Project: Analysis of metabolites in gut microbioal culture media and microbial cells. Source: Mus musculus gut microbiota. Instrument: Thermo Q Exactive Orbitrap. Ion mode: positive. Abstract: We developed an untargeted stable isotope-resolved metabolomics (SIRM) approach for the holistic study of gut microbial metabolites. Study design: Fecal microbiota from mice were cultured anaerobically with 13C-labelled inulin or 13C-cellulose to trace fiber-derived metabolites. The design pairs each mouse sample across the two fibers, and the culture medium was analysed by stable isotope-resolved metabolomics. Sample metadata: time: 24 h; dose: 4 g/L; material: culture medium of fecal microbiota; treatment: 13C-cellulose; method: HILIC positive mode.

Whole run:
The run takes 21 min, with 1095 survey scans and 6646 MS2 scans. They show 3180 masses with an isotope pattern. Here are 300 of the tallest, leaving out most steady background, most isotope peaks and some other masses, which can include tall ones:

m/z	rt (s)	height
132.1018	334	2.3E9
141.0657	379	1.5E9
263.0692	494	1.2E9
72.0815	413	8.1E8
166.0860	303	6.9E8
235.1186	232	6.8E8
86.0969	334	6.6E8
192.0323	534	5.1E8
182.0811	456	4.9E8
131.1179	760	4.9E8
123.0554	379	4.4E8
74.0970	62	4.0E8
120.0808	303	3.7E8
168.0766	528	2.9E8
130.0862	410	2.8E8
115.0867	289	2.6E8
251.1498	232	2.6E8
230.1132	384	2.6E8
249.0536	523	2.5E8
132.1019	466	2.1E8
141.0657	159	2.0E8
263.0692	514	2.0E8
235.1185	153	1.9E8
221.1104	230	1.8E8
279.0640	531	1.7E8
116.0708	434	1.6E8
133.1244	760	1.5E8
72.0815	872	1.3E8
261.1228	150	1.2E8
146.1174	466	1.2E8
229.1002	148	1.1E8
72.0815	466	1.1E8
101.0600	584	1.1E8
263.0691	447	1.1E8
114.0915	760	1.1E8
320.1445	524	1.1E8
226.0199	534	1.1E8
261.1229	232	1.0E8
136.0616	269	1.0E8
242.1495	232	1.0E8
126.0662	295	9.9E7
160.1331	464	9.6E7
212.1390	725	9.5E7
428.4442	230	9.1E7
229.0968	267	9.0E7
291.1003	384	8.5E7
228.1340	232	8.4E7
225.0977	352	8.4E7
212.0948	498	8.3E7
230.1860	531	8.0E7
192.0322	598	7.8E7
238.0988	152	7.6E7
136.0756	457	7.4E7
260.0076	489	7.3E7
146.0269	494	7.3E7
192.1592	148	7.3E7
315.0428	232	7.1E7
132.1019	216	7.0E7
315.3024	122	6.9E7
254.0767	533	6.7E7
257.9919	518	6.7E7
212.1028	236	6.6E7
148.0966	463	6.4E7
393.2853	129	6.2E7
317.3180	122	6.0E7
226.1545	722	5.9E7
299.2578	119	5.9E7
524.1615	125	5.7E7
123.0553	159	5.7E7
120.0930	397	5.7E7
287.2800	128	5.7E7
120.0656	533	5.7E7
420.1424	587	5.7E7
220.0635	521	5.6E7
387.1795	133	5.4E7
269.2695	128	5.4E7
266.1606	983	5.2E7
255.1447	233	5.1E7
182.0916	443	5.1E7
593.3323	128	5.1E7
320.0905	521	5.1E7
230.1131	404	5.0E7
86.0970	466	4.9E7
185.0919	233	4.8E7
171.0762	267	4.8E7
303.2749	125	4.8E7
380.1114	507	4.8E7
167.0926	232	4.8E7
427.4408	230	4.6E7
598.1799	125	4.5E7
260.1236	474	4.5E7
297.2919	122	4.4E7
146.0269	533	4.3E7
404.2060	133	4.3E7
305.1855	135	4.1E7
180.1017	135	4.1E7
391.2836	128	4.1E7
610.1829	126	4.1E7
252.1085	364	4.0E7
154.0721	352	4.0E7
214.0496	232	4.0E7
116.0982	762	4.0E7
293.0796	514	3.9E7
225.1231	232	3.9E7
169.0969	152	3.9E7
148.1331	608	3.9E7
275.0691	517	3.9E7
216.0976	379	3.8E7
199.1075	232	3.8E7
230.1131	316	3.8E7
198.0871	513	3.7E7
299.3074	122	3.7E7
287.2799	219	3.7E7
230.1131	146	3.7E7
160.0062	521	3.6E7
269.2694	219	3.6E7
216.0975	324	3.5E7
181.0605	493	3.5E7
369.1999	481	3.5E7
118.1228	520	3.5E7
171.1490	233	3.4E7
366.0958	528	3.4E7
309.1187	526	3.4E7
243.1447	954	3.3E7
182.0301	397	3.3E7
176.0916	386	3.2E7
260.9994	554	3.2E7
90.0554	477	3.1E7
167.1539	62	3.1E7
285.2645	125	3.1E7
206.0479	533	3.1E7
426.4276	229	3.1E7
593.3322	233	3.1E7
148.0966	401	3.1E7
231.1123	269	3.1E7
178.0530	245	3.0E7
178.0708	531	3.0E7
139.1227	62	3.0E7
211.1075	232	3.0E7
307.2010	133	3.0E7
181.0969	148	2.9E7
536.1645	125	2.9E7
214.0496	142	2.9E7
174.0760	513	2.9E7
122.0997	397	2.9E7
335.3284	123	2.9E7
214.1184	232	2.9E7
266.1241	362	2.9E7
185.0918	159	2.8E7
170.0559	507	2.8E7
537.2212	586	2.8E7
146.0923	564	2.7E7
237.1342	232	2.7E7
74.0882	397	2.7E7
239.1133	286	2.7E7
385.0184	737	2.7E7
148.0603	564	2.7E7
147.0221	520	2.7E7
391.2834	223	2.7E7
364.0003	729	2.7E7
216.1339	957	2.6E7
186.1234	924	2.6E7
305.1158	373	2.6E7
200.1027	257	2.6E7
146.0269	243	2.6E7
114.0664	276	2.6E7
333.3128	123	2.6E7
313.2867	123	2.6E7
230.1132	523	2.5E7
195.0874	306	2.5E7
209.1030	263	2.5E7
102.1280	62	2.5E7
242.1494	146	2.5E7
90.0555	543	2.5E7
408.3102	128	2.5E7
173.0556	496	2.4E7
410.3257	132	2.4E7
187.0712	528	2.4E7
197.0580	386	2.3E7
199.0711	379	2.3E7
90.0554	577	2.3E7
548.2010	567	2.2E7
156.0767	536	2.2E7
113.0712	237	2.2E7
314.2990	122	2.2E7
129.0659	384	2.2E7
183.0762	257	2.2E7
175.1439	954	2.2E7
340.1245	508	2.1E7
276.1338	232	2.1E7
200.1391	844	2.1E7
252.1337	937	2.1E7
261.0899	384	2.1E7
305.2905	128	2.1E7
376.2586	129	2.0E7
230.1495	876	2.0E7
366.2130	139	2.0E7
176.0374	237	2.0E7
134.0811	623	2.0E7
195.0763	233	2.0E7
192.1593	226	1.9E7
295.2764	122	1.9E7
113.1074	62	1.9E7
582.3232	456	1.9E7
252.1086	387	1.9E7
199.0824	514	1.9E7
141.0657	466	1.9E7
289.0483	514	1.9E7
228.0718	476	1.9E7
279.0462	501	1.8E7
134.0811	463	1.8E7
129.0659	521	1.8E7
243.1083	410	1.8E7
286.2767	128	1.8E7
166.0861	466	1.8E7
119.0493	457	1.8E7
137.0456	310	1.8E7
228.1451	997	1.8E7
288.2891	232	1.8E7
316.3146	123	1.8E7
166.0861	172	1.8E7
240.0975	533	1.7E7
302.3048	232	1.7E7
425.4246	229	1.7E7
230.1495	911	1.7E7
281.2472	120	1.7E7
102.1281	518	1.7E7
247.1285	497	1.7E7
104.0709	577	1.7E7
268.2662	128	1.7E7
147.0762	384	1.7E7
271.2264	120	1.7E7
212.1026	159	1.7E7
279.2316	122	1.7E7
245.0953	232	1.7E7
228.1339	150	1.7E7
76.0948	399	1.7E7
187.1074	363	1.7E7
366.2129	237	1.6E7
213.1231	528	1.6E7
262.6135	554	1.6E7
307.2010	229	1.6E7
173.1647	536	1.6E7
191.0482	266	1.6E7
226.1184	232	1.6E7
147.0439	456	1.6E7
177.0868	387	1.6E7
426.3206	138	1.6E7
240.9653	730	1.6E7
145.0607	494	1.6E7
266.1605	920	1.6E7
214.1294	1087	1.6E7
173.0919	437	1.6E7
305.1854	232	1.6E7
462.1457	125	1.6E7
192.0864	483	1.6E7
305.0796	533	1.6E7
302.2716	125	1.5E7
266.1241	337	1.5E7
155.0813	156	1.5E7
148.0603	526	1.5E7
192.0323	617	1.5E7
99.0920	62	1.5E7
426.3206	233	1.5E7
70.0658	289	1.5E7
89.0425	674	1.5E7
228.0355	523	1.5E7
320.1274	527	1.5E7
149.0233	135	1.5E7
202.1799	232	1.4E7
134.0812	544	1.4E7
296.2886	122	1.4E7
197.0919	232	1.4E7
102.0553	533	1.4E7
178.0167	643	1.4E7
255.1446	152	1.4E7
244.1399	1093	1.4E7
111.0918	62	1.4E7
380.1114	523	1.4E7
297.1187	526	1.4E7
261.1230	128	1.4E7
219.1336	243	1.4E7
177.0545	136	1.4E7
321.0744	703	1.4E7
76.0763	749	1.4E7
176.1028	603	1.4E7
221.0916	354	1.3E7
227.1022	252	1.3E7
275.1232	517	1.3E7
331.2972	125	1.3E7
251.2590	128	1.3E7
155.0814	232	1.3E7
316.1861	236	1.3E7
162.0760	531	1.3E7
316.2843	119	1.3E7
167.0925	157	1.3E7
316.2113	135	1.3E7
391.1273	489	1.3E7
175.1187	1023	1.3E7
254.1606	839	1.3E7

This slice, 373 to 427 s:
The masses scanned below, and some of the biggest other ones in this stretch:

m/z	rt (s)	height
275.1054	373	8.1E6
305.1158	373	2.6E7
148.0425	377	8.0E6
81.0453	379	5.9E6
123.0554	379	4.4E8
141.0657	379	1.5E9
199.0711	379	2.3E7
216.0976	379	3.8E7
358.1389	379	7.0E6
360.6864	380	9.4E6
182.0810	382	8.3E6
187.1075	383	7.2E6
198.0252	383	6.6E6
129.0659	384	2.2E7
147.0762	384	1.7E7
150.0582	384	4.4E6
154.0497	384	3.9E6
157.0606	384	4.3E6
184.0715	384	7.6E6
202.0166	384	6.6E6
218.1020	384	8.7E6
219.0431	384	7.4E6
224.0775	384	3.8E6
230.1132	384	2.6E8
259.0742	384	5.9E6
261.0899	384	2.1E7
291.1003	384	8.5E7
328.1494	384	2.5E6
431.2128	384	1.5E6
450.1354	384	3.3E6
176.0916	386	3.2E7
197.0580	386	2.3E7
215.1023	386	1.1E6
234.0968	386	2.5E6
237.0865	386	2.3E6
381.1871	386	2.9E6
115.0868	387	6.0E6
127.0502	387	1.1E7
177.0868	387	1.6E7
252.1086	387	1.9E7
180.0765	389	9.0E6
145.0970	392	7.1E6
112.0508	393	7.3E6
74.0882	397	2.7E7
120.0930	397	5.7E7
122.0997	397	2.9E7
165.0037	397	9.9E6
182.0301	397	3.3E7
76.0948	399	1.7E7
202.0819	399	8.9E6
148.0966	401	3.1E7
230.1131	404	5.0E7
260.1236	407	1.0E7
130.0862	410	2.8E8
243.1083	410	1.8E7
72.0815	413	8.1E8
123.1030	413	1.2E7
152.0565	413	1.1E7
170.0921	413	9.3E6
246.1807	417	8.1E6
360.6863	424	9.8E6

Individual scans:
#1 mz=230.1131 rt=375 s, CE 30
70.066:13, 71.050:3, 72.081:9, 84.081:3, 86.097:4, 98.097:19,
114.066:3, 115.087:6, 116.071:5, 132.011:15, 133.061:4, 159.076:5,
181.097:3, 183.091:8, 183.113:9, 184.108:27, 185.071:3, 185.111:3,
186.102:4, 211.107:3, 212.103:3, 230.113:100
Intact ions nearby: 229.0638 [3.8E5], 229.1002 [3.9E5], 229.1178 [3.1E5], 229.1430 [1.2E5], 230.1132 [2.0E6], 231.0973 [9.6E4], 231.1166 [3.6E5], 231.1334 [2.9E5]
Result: Losses from the precursor: H2O to 212.103, CH2O2 to 184.108. Ion C9H16N3O4+, likely [M+H]+ of C9H15N3O4; structure open.

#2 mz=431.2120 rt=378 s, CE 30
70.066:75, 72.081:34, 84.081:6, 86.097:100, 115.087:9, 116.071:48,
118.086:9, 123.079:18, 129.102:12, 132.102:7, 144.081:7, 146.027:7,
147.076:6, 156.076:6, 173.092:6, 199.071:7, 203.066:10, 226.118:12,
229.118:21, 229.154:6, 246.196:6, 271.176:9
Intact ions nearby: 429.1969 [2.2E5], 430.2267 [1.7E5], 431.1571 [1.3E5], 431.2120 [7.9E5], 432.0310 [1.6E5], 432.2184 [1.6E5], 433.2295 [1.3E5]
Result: Ion C18H31N4O8+, likely [M+H]+ of C18H30N4O8; structure open. A better scan would help confirm this.
Chance of each structure for C18H30N4O8 [M+H]+: CC(C)CC(NC(=O)C(CC(=O)O)NC(=O)C(N)CO)C(=O)N1CCCC1C(=O)O (in silico) 8%; CCC(C)C(NC(=O)C(CC(=O)O)NC(=O)C(N)CO)C(=O)N1CCCC1C(=O)O (in silico) 3%; something else 89%

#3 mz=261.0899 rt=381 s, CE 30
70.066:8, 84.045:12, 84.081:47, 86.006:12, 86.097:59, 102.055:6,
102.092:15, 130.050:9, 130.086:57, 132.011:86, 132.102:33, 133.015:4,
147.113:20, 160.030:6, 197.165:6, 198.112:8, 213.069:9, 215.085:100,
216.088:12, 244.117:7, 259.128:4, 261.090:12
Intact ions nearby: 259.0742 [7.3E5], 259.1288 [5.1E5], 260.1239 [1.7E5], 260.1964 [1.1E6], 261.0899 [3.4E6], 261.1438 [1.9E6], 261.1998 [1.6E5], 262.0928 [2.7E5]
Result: Ion C10H17N2O4S+, likely [M+H]+ of C10H16N2O4S; structure open. Likely class: Carboxylic acids and derivatives.

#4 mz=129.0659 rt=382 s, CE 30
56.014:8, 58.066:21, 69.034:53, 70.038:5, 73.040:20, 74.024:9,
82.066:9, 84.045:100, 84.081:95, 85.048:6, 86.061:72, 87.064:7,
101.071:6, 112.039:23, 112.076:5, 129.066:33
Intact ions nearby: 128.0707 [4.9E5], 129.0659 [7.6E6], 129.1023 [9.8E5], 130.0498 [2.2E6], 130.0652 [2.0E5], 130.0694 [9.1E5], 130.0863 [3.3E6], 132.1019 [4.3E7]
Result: Ion formula C5H9N2O2+; adduct and structure open. Likely class: Diazines.

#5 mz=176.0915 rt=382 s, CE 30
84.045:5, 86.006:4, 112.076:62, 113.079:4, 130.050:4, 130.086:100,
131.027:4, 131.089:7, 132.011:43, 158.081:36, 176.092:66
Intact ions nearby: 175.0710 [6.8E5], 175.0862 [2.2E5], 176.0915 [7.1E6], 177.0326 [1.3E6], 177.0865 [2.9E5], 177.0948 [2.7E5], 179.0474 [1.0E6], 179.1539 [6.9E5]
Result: Ion C7H14NO4+, likely [M+H]+ of C7H13NO4; structure open. Likely class: Carboxylic acids and derivatives.
Chance of each structure for C7H13NO4 [M+H]+: 2-(ethylamino)pentanedioic acid, CCNC(CCC(=O)O)C(=O)O 17%; something else 83%

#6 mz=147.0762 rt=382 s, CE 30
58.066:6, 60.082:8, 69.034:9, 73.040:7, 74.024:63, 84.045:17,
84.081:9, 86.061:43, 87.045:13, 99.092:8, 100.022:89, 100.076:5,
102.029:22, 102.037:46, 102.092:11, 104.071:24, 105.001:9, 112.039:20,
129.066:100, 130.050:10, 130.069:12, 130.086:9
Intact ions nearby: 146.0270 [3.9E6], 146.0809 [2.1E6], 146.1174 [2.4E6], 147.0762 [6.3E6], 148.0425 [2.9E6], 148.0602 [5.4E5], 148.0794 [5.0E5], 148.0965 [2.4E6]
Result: Ion C5H11N2O3+, likely [M+H]+ of C5H10N2O3; structure open.
Chance of each structure for C5H10N2O3 [M+H]+: beta-Ureidoisobutyric acid, CC(CNC(N)=O)C(=O)O 25%; something else 75%

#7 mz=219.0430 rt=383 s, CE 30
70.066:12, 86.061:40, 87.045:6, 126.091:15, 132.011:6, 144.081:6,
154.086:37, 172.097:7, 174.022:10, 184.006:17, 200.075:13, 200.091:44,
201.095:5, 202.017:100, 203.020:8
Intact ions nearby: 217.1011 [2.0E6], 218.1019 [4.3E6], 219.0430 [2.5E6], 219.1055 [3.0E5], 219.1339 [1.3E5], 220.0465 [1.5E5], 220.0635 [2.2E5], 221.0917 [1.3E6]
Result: Losses from the precursor: NH3 to 202.017, H2O + NH3 to 184.006, CH3NO to 174.022. Best ion formula, uncertain: C7H11N2O4S+.

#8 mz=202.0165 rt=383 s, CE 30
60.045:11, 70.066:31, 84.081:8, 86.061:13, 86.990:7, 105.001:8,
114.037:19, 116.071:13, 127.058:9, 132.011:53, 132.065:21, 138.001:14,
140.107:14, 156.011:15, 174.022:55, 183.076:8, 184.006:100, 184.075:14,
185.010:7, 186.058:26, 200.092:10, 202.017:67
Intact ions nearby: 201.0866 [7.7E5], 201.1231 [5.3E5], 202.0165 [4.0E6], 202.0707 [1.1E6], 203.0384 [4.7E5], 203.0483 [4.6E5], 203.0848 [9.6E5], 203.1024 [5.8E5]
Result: Comes out with scan 7, which has this ion among its fragments, so it may be a piece formed before the scan. Without that clue: Ion formula C7H8NO4S+; adduct and structure open.

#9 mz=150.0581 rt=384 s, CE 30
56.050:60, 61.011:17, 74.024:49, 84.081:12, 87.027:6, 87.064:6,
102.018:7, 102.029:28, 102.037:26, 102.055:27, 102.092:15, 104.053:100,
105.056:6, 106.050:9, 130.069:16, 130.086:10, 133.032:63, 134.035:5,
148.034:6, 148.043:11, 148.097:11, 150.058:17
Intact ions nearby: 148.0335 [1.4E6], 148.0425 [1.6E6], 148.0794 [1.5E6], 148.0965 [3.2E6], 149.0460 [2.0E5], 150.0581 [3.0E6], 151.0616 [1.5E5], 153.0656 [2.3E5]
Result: C5H11NO2S, [M+H]+: Methionine or an isomer (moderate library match). NC(CCSC)C(=O)O. Compound class: Organic acids and derivatives / Carboxylic acids and derivatives.

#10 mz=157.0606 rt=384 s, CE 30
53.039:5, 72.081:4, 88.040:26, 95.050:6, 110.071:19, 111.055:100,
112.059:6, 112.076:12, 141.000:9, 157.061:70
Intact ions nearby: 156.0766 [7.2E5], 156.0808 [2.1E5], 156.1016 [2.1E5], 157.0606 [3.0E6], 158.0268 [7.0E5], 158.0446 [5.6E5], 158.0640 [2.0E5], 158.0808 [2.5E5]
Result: Losses from the precursor: CH2O2 to 111.055. Likely O=C(O)C(O)Cc1c[nH]cn1 (C6H8N2O3, [M+H]+).
Chance of each structure for C6H8N2O3 [M+H]+: O=C(O)C(O)Cc1c[nH]cn1 71%; something else 29%

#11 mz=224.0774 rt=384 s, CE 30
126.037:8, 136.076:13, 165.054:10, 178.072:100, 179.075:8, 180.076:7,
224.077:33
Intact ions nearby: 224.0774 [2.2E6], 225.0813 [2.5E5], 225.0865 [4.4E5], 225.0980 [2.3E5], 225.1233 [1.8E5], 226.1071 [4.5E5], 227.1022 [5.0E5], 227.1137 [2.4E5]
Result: Losses from the precursor: CH2O2 to 178.072. Best ion formula, uncertain: C8H10N5O3+. The call may need more than this one scan.
Chance of each structure for C8H9N5O3 [M+H]+: 2-[(6-oxo-1,7-dihydropurin-2-yl)amino]propanoic acid, CC(Nc1nc2nc[nH]c2c(=O)[nH]1)C(=O)O 33%; something else 67%

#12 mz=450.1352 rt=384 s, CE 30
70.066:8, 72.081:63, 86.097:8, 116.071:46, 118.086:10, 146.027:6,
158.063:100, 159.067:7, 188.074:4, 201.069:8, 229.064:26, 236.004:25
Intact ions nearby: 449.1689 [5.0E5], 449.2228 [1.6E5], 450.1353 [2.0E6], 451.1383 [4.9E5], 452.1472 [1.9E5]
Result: By mass alone: 118.086 C5H12NO2+, 116.071 C5H10NO2+, 86.097 C5H12N+, 72.081 C4H10N+, 70.066 C4H8N+.

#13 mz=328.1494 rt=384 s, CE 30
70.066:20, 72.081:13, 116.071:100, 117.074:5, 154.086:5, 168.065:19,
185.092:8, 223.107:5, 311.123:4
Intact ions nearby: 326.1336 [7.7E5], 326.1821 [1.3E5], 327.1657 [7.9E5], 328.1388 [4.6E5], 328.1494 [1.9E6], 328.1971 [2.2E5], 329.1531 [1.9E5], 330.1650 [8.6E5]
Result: Formula C14H21N3O6 ([M+H]+), rings plus double bonds: 6. No structure assigned.

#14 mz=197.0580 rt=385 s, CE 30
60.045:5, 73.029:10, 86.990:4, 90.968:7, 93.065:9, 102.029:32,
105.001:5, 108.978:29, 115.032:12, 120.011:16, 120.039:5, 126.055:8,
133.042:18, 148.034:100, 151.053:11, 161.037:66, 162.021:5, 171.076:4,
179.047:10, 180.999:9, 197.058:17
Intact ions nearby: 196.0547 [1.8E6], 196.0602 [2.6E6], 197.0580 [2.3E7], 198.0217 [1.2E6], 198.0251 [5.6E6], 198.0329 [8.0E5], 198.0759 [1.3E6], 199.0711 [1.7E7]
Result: Losses from the precursor: H2O to 179.047, 2 H2O to 161.037, CH2O2 to 151.053, CH2O2 + H2O to 133.042. By mass alone: 73.029 C3H5O2+.

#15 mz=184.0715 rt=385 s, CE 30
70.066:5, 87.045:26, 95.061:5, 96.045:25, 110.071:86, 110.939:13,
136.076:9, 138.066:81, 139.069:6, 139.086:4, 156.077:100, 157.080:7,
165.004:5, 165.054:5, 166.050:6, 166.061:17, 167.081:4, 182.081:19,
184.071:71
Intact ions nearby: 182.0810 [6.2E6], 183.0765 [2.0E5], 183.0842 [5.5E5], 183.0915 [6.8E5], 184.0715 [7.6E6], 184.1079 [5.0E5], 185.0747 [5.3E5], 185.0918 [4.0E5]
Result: Ion formula C7H10N3O3+; adduct and structure open. Likely class: Carboxylic acids and derivatives.

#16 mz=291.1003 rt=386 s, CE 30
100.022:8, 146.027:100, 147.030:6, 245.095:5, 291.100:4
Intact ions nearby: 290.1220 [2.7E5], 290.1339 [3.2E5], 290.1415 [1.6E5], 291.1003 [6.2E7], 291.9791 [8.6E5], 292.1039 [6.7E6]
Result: Ion C11H19N2O5S+, likely [M+H]+ of C11H18N2O5S; structure open. Likely class: Carboxylic acids and derivatives.
Chance of each structure for C11H18N2O5S [M+H]+: CC(C)C(NC(=O)C1CSCC(C(=O)O)N1)C(=O)O (in silico) 9%; CC(C)C(NC(=O)C1(C)NC(C(=O)O)CS1)C(=O)O (in silico) 8%; something else 83%

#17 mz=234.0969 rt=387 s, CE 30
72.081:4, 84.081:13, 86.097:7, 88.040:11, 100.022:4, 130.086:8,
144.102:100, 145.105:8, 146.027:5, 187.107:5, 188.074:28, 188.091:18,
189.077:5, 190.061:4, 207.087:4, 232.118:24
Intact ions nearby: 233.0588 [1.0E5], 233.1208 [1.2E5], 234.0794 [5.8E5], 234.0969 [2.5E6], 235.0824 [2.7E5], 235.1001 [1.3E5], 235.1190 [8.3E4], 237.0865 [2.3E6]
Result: Ion C9H16NO6+, likely [M+H]+ of C9H15NO6; structure open. Likely class: Carboxylic acids and derivatives.

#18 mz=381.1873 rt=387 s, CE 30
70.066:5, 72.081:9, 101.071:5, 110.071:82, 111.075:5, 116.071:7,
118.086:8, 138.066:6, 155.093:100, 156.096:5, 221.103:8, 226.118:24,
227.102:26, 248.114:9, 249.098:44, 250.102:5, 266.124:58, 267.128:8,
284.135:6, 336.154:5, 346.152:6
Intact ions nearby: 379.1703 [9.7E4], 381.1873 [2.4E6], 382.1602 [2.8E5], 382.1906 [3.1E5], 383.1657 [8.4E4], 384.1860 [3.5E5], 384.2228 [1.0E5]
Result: Ion C16H25N6O5+, likely [M+H]+ of C16H24N6O5; structure open. Likely class: Carboxylic acids and derivatives.
Chance of each structure for C16H24N6O5 [M+H]+: NC(=O)CCC(NC(=O)C(N)Cc1cnc[nH]1)C(=O)N1CCCC1C(=O)O 43%; something else 57%

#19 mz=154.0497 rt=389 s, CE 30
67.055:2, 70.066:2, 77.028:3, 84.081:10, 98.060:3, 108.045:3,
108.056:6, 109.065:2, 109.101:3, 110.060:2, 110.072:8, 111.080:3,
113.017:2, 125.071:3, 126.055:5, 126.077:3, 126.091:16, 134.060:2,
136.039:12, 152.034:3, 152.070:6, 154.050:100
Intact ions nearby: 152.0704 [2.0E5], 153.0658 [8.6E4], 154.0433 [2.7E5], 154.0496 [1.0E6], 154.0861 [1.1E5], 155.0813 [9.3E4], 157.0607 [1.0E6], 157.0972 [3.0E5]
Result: Losses from the precursor: H2O to 136.039, CO to 126.055, CO2 to 110.060, CH2O2 to 108.045. By mass alone: 98.060 C5H8NO+, 70.066 C4H8N+, 67.055 C5H7+.

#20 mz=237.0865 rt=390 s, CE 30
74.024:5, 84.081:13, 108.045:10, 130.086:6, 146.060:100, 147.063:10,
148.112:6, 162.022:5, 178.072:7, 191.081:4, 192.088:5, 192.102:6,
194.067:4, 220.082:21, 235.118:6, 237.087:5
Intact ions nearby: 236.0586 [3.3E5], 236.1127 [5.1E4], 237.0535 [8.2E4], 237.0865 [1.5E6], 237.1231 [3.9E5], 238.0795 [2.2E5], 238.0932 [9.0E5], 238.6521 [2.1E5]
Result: Losses from the precursor: C5H7NO3 to 108.045. Ion C11H13N2O4+, likely [M+H]+ of C11H12N2O4; structure open.
Chance of each structure for C11H12N2O4 [M+H]+: 3-(3-hydroxy-2-oxo-2,3-dihydro-1H-indol-3-yl)-alanine, NC(CC1(O)C(=O)Nc2ccccc21)C(=O)O 23%; O=C(O)C1CC2(O)c3ccccc3NC2(O)N1 4%; something else 73%

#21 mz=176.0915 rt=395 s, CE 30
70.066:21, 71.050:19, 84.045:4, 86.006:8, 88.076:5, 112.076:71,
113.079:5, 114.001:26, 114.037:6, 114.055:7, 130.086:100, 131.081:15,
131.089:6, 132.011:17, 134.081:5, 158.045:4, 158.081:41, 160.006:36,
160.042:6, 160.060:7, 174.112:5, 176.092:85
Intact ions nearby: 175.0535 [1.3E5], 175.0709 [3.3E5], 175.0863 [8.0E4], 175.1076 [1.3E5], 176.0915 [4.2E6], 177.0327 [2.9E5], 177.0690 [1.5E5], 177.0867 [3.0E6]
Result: Ion C7H14NO4+, likely [M+H]+ of C7H13NO4; structure open.
Chance of each structure for C7H13NO4 [M+H]+: 2-(ethylamino)pentanedioic acid, CCNC(CCC(=O)O)C(=O)O 13%; something else 87%

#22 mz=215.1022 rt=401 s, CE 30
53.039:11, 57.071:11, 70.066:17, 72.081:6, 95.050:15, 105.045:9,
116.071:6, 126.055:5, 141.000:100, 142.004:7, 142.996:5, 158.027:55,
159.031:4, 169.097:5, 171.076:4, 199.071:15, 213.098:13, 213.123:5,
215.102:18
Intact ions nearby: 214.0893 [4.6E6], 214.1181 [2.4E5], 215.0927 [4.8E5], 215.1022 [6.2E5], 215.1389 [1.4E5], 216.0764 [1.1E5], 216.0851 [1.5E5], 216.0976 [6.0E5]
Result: Best ion formula, uncertain: C9H15N2O4+. The call may need more than this one scan. Much of the strong signal is not assigned to this ion.

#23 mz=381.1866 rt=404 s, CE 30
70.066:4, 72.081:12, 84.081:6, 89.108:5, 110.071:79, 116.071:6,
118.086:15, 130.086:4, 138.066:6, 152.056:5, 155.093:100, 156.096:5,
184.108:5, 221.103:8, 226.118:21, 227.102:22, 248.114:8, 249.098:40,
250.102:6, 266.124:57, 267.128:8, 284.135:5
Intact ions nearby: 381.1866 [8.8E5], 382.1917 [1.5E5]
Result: Ion C16H25N6O5+, likely [M+H]+ of C16H24N6O5; structure open.
Chance of each structure for C16H24N6O5 [M+H]+: NC(=O)CCC(NC(=O)C(N)Cc1cnc[nH]1)C(=O)N1CCCC1C(=O)O 43%; something else 57%

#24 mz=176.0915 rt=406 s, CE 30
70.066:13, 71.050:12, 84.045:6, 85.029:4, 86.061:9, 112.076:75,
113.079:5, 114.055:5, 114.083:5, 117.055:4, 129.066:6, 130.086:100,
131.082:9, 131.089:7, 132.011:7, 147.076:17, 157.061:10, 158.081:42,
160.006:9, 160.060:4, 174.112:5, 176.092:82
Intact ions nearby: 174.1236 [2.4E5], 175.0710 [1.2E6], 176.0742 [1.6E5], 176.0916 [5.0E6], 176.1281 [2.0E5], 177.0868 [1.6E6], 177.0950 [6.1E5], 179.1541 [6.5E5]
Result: Ion C7H14NO4+, likely [M+H]+ of C7H13NO4; structure open.
Chance of each structure for C7H13NO4 [M+H]+: 2-(ethylamino)pentanedioic acid, CCNC(CCC(=O)O)C(=O)O 13%; something else 87%

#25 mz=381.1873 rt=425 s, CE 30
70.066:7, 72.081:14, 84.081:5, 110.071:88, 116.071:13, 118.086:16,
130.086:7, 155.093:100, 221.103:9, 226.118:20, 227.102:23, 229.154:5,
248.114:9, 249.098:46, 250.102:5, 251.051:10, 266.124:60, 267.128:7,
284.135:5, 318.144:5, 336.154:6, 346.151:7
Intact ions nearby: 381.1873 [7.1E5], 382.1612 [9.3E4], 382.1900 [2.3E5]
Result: Ion C16H25N6O5+, likely [M+H]+ of C16H24N6O5; structure open. Likely class: Carboxylic acids and derivatives.
Chance of each structure for C16H24N6O5 [M+H]+: NC(=O)CCC(NC(=O)C(N)Cc1cnc[nH]1)C(=O)N1CCCC1C(=O)O 43%; something else 57%

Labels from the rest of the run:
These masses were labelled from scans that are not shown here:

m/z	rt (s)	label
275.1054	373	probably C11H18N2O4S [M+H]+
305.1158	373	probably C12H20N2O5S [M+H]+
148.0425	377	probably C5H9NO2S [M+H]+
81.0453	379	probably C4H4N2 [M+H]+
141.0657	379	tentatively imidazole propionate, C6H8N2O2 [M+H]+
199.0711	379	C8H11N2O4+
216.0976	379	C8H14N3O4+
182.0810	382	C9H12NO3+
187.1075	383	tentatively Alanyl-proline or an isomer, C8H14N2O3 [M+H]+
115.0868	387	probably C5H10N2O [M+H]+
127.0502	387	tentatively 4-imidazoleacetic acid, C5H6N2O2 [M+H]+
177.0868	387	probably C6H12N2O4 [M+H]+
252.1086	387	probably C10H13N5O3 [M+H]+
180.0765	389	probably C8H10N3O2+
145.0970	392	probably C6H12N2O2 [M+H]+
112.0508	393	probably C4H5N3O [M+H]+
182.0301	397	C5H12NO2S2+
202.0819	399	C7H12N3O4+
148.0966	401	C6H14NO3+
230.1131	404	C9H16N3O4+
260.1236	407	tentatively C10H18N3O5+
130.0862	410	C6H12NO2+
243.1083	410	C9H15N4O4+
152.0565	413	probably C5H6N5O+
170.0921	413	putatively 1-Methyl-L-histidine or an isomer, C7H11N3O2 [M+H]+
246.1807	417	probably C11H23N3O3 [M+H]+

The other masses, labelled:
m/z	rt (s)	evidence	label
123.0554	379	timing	probably [M+H-H2O]+ of the molecule that gives 141.0657 (tentatively imidazole propionate)
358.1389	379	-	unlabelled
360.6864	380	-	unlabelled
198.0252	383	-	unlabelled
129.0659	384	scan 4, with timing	probably [M+H-H2O]+ of the molecule that gives 147.0762 (C5H10N2O3)
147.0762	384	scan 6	probably C5H10N2O3 [M+H]+
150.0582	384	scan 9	tentatively Methionine or an isomer, C5H11NO2S [M+H]+
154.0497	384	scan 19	unlabelled
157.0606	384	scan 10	likely O=C(O)C(O)Cc1c[nH]cn1, C6H8N2O3 [M+H]+
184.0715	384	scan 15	C7H10N3O3+
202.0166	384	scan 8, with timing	C7H8NO4S+, probably an in-source fragment of the molecule that gives 219.0431 (tentatively C7H11N2O4S+)
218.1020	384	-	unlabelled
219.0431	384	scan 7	tentatively C7H11N2O4S+
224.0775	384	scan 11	tentatively C8H10N5O3+
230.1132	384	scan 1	probably C9H15N3O4 [M+H]+
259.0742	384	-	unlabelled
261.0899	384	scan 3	probably C10H16N2O4S [M+H]+
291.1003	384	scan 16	probably C11H18N2O5S [M+H]+
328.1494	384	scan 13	probably C14H21N3O6 [M+H]+
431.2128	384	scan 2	probably C18H30N4O8 [M+H]+
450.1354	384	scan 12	unlabelled
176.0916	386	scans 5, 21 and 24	probably C7H13NO4 [M+H]+
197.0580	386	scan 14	unlabelled
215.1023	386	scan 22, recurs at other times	tentatively C9H15N2O4+ (the spectrum may be mixed) (perhaps background, or a peak's tail)
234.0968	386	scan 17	probably C9H15NO6 [M+H]+
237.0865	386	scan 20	probably C11H12N2O4 [M+H]+
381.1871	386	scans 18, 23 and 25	probably C16H24N6O5 [M+H]+
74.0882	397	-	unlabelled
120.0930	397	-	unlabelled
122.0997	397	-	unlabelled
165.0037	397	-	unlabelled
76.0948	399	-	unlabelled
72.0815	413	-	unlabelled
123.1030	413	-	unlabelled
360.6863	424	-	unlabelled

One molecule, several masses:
- At 379 s, 2 masses probably come from one molecule, tentatively imidazole propionate (C6H8N2O2): 141.0657 [M+H]+ and 123.0554 [M+H-H2O]+.
- At 384 s, 2 masses probably come from one molecule, C5H10N2O3: 147.0762 [M+H]+ and 129.0659 [M+H-H2O]+.